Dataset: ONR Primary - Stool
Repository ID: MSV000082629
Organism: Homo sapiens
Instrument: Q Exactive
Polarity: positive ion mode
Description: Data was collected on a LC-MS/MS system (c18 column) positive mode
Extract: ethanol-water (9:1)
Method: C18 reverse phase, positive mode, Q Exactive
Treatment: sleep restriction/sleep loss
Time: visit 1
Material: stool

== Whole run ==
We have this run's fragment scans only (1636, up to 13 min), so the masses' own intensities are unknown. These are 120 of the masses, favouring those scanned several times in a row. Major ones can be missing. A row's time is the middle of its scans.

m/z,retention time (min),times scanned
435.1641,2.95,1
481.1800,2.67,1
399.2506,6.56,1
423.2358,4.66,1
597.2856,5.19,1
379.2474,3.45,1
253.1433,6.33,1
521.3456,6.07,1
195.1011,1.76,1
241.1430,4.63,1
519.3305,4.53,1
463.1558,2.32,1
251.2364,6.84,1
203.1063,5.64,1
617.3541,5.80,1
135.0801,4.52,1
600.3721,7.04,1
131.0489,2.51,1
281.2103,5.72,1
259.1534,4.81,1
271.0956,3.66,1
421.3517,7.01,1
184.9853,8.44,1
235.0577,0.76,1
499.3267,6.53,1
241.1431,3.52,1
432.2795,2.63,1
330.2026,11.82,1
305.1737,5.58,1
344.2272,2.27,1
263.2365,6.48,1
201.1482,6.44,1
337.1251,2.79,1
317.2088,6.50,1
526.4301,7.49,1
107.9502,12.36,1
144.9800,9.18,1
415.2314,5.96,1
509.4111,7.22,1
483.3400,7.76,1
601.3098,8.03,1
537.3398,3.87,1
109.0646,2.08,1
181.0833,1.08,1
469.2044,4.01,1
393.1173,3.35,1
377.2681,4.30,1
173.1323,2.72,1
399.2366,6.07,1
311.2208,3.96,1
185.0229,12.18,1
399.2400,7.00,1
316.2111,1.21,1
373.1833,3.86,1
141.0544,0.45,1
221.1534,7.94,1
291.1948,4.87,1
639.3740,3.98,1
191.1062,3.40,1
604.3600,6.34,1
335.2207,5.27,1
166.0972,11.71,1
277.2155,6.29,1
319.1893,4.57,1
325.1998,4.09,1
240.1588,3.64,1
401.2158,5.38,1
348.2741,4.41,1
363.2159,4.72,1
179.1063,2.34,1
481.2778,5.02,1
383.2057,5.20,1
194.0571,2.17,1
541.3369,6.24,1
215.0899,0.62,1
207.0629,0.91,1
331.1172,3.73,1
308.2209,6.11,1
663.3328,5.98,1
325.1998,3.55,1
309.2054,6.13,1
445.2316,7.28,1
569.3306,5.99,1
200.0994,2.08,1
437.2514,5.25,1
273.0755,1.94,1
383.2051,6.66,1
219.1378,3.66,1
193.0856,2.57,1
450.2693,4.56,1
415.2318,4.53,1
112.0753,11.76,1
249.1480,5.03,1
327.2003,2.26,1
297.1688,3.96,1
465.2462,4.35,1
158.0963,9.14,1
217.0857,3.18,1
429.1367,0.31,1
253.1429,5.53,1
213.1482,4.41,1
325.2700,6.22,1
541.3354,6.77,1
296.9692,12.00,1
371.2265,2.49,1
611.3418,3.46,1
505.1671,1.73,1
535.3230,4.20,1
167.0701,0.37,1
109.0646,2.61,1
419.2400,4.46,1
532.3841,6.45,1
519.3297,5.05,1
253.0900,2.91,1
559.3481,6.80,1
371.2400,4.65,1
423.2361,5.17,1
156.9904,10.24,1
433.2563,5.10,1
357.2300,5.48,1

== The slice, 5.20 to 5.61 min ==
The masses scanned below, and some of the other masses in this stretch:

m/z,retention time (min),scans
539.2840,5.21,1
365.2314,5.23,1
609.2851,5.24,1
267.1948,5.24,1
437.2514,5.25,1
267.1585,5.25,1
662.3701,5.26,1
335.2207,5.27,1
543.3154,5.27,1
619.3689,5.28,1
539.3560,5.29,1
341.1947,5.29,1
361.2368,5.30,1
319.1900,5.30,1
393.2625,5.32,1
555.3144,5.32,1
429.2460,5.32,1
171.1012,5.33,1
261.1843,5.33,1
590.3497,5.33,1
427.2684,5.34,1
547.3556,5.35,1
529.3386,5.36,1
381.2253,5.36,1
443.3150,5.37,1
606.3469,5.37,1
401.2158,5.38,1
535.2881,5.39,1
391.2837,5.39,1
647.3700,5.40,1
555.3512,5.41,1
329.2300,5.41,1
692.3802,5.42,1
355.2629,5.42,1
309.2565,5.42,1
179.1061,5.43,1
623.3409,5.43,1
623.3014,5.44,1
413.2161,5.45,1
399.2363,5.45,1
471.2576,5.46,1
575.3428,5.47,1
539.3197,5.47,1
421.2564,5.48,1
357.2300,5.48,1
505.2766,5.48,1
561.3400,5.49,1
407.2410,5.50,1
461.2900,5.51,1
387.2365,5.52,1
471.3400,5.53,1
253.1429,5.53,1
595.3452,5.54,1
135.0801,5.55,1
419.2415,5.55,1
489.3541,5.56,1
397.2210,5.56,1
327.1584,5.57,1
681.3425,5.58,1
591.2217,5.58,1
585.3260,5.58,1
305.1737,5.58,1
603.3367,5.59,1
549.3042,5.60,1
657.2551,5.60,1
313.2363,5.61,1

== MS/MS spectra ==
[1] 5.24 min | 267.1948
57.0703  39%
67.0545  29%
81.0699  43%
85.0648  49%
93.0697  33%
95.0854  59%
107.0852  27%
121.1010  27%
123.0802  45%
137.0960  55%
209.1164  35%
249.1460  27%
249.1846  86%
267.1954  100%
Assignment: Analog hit: FA 18:3;O2 | [M+H-H2O]+ | delta -26.0157 | -C2H2. Ion formula C16H27O3+. The scaffold is a hypothesis.
Peak formulas, by exact mass:
  57.0703 = C4H9+
  67.0545 = C5H7+
  81.0699 = C6H9+
  85.0648 = C5H9O+
  93.0697 = C7H9+
  95.0854 = C7H11+
  107.0852 = C8H11+
  137.0960 = C9H13O+
  249.1846 = C16H25O2+
  267.1954 = C16H27O3+ precursor

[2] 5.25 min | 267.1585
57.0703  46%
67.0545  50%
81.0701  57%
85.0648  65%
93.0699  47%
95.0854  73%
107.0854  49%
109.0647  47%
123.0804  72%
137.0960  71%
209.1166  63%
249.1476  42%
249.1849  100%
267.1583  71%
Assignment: Ion formula C15H23O4+; adduct and structure open. Estimated probability 1.00.
Peak formulas, by exact mass:
  57.0703 = C4H9+
  67.0545 = C5H7+
  81.0701 = C6H9+
  85.0648 = C5H9O+
  93.0699 = C7H9+
  95.0854 = C7H11+
  107.0854 = C8H11+
  109.0647 = C7H9O+
  137.0960 = C9H13O+
  209.1166 = C12H17O3+
  249.1476 = C15H21O3+
  267.1583 = C15H23O4+ precursor
Candidates, with the chance of each:
  Dihydroartemisinin, CC1CCC2C(C)C(O)OC3OC4(C)CCC1C32OO4 as [M+H-H2O]+ 6%
  CC1=COC2OC3(C)CCC4C(C)CCC1C24OO3 as [M+H]+ 4%
  something else 90%

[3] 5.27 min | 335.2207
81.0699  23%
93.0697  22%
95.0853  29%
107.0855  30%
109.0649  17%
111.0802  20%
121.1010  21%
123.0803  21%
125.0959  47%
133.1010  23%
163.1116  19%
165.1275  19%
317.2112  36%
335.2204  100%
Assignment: Ion formula C20H31O4+; adduct and structure open. Estimated probability 1.00.
Peak formulas, by exact mass:
  81.0699 = C6H9+
  93.0697 = C7H9+
  95.0853 = C7H11+
  107.0855 = C8H11+
  109.0649 = C7H9O+
  111.0802 = C7H11O+
  133.1010 = C10H13+
  163.1116 = C11H15O+
  165.1275 = C11H17O+
  317.2112 = C20H29O3+
  335.2204 = C20H31O4+ precursor

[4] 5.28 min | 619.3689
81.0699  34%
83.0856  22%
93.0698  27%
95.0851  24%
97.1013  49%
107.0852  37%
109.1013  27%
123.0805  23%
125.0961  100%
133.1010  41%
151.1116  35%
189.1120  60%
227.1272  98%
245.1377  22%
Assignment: Low-mass fragments fit 151.1116 C10H15O+, 133.1010 C10H13+, 109.1013 C8H13+, 107.0852 C8H11+, 97.1013 C7H13+, 95.0851 C7H11+, 93.0698 C7H9+, 83.0856 C6H11+, 81.0699 C6H9+. Formula candidates: C31H55O12+, score 0.27; C32H51N4O8+, score 0.10.

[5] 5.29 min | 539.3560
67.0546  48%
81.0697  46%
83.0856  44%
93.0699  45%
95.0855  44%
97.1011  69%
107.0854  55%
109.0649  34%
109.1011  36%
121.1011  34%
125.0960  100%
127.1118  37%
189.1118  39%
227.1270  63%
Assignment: Best ion formula, uncertain: C30H51O8+. Estimated probability 0.88.
Peak formulas, by exact mass:
  67.0546 = C5H7+
  81.0697 = C6H9+
  83.0856 = C6H11+
  93.0699 = C7H9+
  95.0855 = C7H11+
  97.1011 = C7H13+
  107.0854 = C8H11+
  109.0649 = C7H9O+
  109.1011 = C8H13+
  127.1118 = C8H15O+
  189.1118 = C9H17O4+
  227.1270 = C12H19O4+

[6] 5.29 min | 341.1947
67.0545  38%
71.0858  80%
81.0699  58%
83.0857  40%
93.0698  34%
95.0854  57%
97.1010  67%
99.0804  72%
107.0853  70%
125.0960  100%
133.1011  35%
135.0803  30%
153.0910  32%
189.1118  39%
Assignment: Ion formula C18H29O6+; adduct and structure open. This scan alone may not settle the call. Estimated probability 0.91.
Peak formulas, by exact mass:
  67.0545 = C5H7+
  71.0858 = C5H11+
  81.0699 = C6H9+
  83.0857 = C6H11+
  93.0698 = C7H9+
  95.0854 = C7H11+
  97.1010 = C7H13+
  99.0804 = C6H11O+
  107.0853 = C8H11+
  133.1011 = C10H13+
  153.0910 = C9H13O2+
  189.1118 = C9H17O4+

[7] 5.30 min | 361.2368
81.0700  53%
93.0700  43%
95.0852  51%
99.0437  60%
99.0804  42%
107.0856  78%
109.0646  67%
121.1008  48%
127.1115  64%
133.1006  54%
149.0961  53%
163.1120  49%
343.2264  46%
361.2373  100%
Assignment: Ion formula C22H33O4+; adduct and structure open. Estimated probability 1.00.
Peak formulas, by exact mass:
  81.0700 = C6H9+
  93.0700 = C7H9+
  95.0852 = C7H11+
  99.0437 = C5H7O2+
  99.0804 = C6H11O+
  107.0856 = C8H11+
  109.0646 = C7H9O+
  127.1115 = C8H15O+
  133.1006 = C10H13+
  149.0961 = C10H13O+
  163.1120 = C11H15O+
  343.2264 = C22H31O3+
  361.2373 = C22H33O4+ precursor

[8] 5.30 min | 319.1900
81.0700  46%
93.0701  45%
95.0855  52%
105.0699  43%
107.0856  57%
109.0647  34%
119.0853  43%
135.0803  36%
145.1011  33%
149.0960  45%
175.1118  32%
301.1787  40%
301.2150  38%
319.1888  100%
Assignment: C19H27O4+; most likely C19H26O4 as [M+H]+. No structure assigned. Estimated probability 0.75.
Peak formulas, by exact mass:
  81.0700 = C6H9+
  93.0701 = C7H9+
  95.0855 = C7H11+
  105.0699 = C8H9+
  107.0856 = C8H11+
  109.0647 = C7H9O+
  119.0853 = C9H11+
  145.1011 = C11H13+
  149.0960 = C10H13O+
  175.1118 = C12H15O+
  301.1787 = C19H25O3+
  319.1888 = C19H27O4+ precursor

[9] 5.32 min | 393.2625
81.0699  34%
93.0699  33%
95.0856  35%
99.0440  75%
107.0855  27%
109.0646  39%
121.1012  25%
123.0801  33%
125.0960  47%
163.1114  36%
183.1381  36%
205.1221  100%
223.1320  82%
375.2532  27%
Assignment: Ion formula C23H37O5+; adduct and structure open. This scan alone may not settle the call. Estimated probability 0.96.
Peak formulas, by exact mass:
  81.0699 = C6H9+
  93.0699 = C7H9+
  95.0856 = C7H11+
  99.0440 = C5H7O2+
  107.0855 = C8H11+
  109.0646 = C7H9O+
  163.1114 = C11H15O+
  183.1381 = C11H19O2+
  205.1221 = C13H17O2+
  223.1320 = C13H19O3+
  375.2532 = C23H35O4+

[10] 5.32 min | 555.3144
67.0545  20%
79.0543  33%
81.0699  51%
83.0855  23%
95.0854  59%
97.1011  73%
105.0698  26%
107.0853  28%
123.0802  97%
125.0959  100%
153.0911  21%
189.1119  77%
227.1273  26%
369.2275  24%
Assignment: Formula candidates: C29H47O10+, score 0.53. Under C29H47O10+: assigned ions: 369.2275 C20H33O6+, 227.1273 C12H19O4+, 189.1119 C9H17O4+, 153.0911 C9H13O2+, 107.0853 C8H11+, 105.0698 C8H9+, 97.1011 C7H13+, 95.0854 C7H11+, 83.0855 C6H11+, 81.0699 C6H9+, 79.0543 C6H7+, 67.0545 C5H7+.

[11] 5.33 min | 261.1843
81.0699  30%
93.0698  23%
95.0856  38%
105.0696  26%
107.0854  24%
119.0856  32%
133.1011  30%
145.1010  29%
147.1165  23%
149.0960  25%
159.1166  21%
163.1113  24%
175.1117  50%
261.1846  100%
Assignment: Ion formula C17H25O2+; adduct and structure open. Estimated probability 1.00.
Peak formulas, by exact mass:
  81.0699 = C6H9+
  93.0698 = C7H9+
  95.0856 = C7H11+
  105.0696 = C8H9+
  107.0854 = C8H11+
  119.0856 = C9H11+
  133.1011 = C10H13+
  145.1010 = C11H13+
  147.1165 = C11H15+
  149.0960 = C10H13O+
  159.1166 = C12H15+
  163.1113 = C11H15O+
  175.1117 = C12H15O+
  261.1846 = C17H25O2+ precursor

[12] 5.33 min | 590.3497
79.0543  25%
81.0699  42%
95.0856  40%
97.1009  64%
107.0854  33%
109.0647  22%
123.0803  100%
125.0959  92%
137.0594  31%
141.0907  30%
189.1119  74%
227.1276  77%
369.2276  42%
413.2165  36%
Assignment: Best ion formula, uncertain: C29H52NO11+. Estimated probability 0.67.
Peak formulas, by exact mass:
  79.0543 = C6H7+
  81.0699 = C6H9+
  95.0856 = C7H11+
  97.1009 = C7H13+
  107.0854 = C8H11+
  109.0647 = C7H9O+
  137.0594 = C8H9O2+
  141.0907 = C8H13O2+
  189.1119 = C9H17O4+
  227.1276 = C12H19O4+
  369.2276 = C20H33O6+
  413.2165 = C21H33O8+

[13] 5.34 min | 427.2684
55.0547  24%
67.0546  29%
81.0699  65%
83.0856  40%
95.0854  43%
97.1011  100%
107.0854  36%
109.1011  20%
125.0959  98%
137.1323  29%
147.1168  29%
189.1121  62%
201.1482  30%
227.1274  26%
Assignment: Best ion formula, uncertain: C23H39O7+. Estimated probability 0.81.
Peak formulas, by exact mass:
  55.0547 = C4H7+
  67.0546 = C5H7+
  81.0699 = C6H9+
  83.0856 = C6H11+
  95.0854 = C7H11+
  97.1011 = C7H13+
  107.0854 = C8H11+
  109.1011 = C8H13+
  137.1323 = C10H17+
  147.1168 = C11H15+
  189.1121 = C9H17O4+
  201.1482 = C11H21O3+
  227.1274 = C12H19O4+

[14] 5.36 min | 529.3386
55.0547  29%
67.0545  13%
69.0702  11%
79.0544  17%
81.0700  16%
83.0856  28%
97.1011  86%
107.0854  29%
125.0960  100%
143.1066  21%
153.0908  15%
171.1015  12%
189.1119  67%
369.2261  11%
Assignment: Low-mass fragments fit 171.1015 C9H15O3+, 143.1066 C8H15O2+, 107.0854 C8H11+, 97.1011 C7H13+, 83.0856 C6H11+, 81.0700 C6H9+, 79.0544 C6H7+, 69.0702 C5H9+, 67.0545 C5H7+, 55.0547 C4H7+.

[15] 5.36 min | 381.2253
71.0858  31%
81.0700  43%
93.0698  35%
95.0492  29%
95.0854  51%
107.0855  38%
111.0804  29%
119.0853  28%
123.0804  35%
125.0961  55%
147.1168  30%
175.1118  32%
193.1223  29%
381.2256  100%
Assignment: Best ion formula, uncertain: C21H33O6+. Estimated probability 0.64.
Peak formulas, by exact mass:
  71.0858 = C5H11+
  81.0700 = C6H9+
  93.0698 = C7H9+
  95.0492 = C6H7O+
  95.0854 = C7H11+
  107.0855 = C8H11+
  111.0804 = C7H11O+
  119.0853 = C9H11+
  147.1168 = C11H15+
  175.1118 = C12H15O+
  193.1223 = C12H17O2+
  381.2256 = C21H33O6+ precursor

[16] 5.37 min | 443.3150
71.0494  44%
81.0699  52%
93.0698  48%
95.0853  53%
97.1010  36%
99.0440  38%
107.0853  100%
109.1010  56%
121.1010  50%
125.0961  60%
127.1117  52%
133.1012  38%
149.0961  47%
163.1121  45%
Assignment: Ion formula C28H43O4+; adduct and structure open. This scan alone may not settle the call. Estimated probability 0.95.
Peak formulas, by exact mass:
  71.0494 = C4H7O+
  81.0699 = C6H9+
  93.0698 = C7H9+
  95.0853 = C7H11+
  97.1010 = C7H13+
  99.0440 = C5H7O2+
  107.0853 = C8H11+
  109.1010 = C8H13+
  127.1117 = C8H15O+
  133.1012 = C10H13+
  149.0961 = C10H13O+
  163.1121 = C11H15O+

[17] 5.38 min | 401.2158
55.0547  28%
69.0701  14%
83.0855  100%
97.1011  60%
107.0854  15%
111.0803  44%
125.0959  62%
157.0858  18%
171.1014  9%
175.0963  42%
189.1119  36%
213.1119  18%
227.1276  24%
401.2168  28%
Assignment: Best ion formula, uncertain: C20H33O8+. Estimated probability 0.70.
Peak formulas, by exact mass:
  55.0547 = C4H7+
  69.0701 = C5H9+
  83.0855 = C6H11+
  97.1011 = C7H13+
  107.0854 = C8H11+
  111.0803 = C7H11O+
  157.0858 = C8H13O3+
  171.1014 = C9H15O3+
  175.0963 = C8H15O4+
  189.1119 = C9H17O4+
  213.1119 = C11H17O4+
  227.1276 = C12H19O4+
  401.2168 = C20H33O8+ precursor

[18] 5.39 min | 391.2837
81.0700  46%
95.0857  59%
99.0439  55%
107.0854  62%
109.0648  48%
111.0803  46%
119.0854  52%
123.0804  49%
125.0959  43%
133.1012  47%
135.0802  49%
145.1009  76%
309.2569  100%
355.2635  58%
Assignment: C24H39O4+; most likely C24H38O4 as [M+H]+. No structure assigned. Estimated probability 0.85.
Peak formulas, by exact mass:
  81.0700 = C6H9+
  95.0857 = C7H11+
  99.0439 = C5H7O2+
  107.0854 = C8H11+
  109.0648 = C7H9O+
  111.0803 = C7H11O+
  119.0854 = C9H11+
  133.1012 = C10H13+
  145.1009 = C11H13+
  309.2569 = C23H33+
  355.2635 = C24H35O2+
Candidates for C24H38O4 [M+H]+, with the chance of each:
  12-Ketolithocholic acid, CC(CCC(=O)O)C1CCC2C3CCC4CC(O)CCC4(C)C3CC(=O)C12C 22%
  3beta,6beta-Dihydroxychol-4-en-24-oic Acid, CC(CCC(=O)O)C1CCC2C3CC(O)C4=CC(O)CCC4(C)C3CCC12C 6%
  3beta-Hydroxy-11-oxo-5beta-cholan-24-oic Acid, CC(CCC(=O)O)C1CCC2C3CCC4CC(O)CCC4(C)C3C(=O)CC12C 6%
  CCC=CC(C)=CC(C)CC(O)C1C=CCCC(C)C(=O)CCC(C)C(=O)O1 5%
  3a,7k-chenodeoxy-cholic-acid, CC(CCC(=O)O)C1CCC2C3C(=O)CC4CC(O)CCC4(C)C3CCC12C 4%
  something else 57%

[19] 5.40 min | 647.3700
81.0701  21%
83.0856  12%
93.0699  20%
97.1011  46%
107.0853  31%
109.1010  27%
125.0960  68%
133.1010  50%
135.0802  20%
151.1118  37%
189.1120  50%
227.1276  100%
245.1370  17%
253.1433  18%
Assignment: Low-mass fragments fit 151.1118 C10H15O+, 133.1010 C10H13+, 109.1010 C8H13+, 107.0853 C8H11+, 97.1011 C7H13+, 93.0699 C7H9+, 83.0856 C6H11+, 81.0701 C6H9+.

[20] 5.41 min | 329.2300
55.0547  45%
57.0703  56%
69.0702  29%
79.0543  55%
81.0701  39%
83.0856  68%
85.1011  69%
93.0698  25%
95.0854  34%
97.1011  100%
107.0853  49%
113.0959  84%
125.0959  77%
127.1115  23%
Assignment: Low-mass fragments fit 127.1115 C8H15O+, 113.0959 C7H13O+, 107.0853 C8H11+, 97.1011 C7H13+, 95.0854 C7H11+, 93.0698 C7H9+, 85.1011 C6H13+, 83.0856 C6H11+, 81.0701 C6H9+, 79.0543 C6H7+, 69.0702 C5H9+, 57.0703 C4H9+, 55.0547 C4H7+.

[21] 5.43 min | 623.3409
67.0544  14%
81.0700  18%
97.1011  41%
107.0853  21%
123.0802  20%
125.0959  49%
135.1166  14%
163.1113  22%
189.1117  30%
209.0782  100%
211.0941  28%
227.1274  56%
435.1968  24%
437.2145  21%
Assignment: C33H51O11+; most likely C33H50O11 as [M+H]+. No structure assigned. This scan alone may not settle the call. Estimated probability 0.87.
Peak formulas, by exact mass:
  67.0544 = C5H7+
  81.0700 = C6H9+
  97.1011 = C7H13+
  107.0853 = C8H11+
  135.1166 = C10H15+
  163.1113 = C11H15O+
  189.1117 = C9H17O4+
  227.1274 = C12H19O4+
Candidates for C33H50O11 [M+H]+, with the chance of each:
  CC1C2C(CC3C4CCC5CC(OC6OC(C(=O)O)C(O)C(O)C6O)CCC5(C)C4CCC32C)OC12CCC(C(=O)O)CO2 (in silico) 11%
  something else 89%

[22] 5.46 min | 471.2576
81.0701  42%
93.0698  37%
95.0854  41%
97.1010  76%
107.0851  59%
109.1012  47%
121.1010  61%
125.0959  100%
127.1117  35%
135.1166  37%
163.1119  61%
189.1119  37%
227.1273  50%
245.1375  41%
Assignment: C24H39O9+; most likely C24H38O9 as [M+H]+. No structure assigned. Estimated probability 0.79.
Peak formulas, by exact mass:
  81.0701 = C6H9+
  93.0698 = C7H9+
  95.0854 = C7H11+
  97.1010 = C7H13+
  107.0851 = C8H11+
  109.1012 = C8H13+
  127.1117 = C8H15O+
  135.1166 = C10H15+
  163.1119 = C11H15O+
  189.1119 = C9H17O4+
  227.1273 = C12H19O4+
  245.1375 = C12H21O5+

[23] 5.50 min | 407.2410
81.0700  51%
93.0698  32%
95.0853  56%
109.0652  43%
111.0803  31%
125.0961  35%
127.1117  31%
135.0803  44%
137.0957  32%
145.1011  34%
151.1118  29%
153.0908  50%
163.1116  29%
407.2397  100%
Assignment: Low-mass fragments fit 163.1116 C11H15O+, 151.1118 C10H15O+, 145.1011 C11H13+, 137.0957 C9H13O+, 127.1117 C8H15O+, 111.0803 C7H11O+, 109.0652 C7H9O+, 95.0853 C7H11+, 93.0698 C7H9+, 81.0700 C6H9+. Formula candidates: C23H35O6+, score 0.48.

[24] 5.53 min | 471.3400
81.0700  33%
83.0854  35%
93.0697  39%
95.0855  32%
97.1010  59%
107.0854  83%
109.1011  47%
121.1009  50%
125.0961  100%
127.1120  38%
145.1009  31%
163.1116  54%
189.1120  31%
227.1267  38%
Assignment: Low-mass fragments fit 163.1116 C11H15O+, 145.1009 C11H13+, 127.1120 C8H15O+, 109.1011 C8H13+, 107.0854 C8H11+, 97.1010 C7H13+, 95.0855 C7H11+, 93.0697 C7H9+, 83.0854 C6H11+, 81.0700 C6H9+.

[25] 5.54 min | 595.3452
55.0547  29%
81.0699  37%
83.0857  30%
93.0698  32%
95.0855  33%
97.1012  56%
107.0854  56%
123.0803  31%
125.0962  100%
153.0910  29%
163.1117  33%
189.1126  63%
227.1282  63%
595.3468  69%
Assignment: C32H51O10+; most likely C32H50O10 as [M+H]+. No structure assigned. Estimated probability 0.72.
Peak formulas, by exact mass:
  55.0547 = C4H7+
  81.0699 = C6H9+
  83.0857 = C6H11+
  93.0698 = C7H9+
  95.0855 = C7H11+
  97.1012 = C7H13+
  107.0854 = C8H11+
  153.0910 = C9H13O2+
  163.1117 = C11H15O+
  189.1126 = C9H17O4+
  227.1282 = C12H19O4+
  595.3468 = C32H51O10+ precursor

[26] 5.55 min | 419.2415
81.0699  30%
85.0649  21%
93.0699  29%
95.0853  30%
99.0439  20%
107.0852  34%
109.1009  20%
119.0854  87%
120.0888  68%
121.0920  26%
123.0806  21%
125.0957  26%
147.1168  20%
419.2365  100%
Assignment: Low-mass fragments fit 147.1168 C11H15+, 119.0854 C9H11+, 109.1009 C8H13+, 107.0852 C8H11+, 99.0439 C5H7O2+, 95.0853 C7H11+, 93.0699 C7H9+, 85.0649 C5H9O+, 81.0699 C6H9+.

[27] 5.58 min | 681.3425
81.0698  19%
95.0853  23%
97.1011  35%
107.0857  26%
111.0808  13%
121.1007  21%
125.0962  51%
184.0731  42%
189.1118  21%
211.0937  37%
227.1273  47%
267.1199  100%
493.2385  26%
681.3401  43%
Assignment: Low-mass fragments fit 111.0808 C7H11O+, 107.0857 C8H11+, 97.1011 C7H13+, 95.0853 C7H11+, 81.0698 C6H9+. Formula candidates: C37H54NaO8S+, score 0.09.

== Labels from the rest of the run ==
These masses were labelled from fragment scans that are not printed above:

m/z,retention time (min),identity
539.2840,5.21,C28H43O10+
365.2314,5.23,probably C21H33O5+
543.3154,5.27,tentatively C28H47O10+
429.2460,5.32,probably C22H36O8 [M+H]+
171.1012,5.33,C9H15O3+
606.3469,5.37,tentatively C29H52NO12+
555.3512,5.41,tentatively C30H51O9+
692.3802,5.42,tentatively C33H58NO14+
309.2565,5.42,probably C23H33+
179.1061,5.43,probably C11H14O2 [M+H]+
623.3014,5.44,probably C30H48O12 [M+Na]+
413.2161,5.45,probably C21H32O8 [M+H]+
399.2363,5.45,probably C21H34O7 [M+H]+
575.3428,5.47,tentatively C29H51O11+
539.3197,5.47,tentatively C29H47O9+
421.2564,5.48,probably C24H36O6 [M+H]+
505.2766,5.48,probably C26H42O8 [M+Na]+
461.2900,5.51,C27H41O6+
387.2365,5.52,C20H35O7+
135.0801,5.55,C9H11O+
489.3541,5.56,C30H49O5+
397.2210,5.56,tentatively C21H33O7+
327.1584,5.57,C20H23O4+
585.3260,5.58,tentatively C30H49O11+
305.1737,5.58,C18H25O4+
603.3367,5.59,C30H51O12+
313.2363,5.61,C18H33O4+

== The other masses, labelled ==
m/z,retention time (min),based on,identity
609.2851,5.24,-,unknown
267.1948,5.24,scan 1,C16H27O3+
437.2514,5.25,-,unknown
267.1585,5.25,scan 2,C15H23O4+
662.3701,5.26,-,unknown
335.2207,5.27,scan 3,C20H31O4+
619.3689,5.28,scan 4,unknown
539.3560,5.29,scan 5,tentatively C30H51O8+
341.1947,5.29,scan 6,probably C18H29O6+
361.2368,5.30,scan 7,C22H33O4+
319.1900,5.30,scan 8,probably C19H26O4 [M+H]+
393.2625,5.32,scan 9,probably C23H37O5+
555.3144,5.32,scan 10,unknown
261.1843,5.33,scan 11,C17H25O2+
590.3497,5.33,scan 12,tentatively C29H52NO11+
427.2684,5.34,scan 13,tentatively C23H39O7+
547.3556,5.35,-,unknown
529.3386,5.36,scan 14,unknown
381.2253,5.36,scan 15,tentatively C21H33O6+
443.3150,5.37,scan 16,probably C28H43O4+
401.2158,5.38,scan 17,tentatively C20H33O8+
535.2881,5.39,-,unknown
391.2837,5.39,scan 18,probably C24H38O4 [M+H]+
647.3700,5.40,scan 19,unknown
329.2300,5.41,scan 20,unknown
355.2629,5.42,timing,probably [M+H-2H2O]+ of the molecule that gives 391.2837 (C24H38O4)
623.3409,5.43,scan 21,probably C33H50O11 [M+H]+
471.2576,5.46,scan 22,probably C24H38O9 [M+H]+
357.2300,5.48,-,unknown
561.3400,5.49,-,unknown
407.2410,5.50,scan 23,unknown
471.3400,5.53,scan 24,unknown
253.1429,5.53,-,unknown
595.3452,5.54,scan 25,probably C32H50O10 [M+H]+
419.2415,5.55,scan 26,unknown
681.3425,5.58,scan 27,unknown
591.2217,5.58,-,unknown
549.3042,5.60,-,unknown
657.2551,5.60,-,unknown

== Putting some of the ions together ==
- At 5.39 min, 2 masses probably come from one molecule, C24H38O4: 391.2837 [M+H]+ and 355.2629 [M+H-2H2O]+.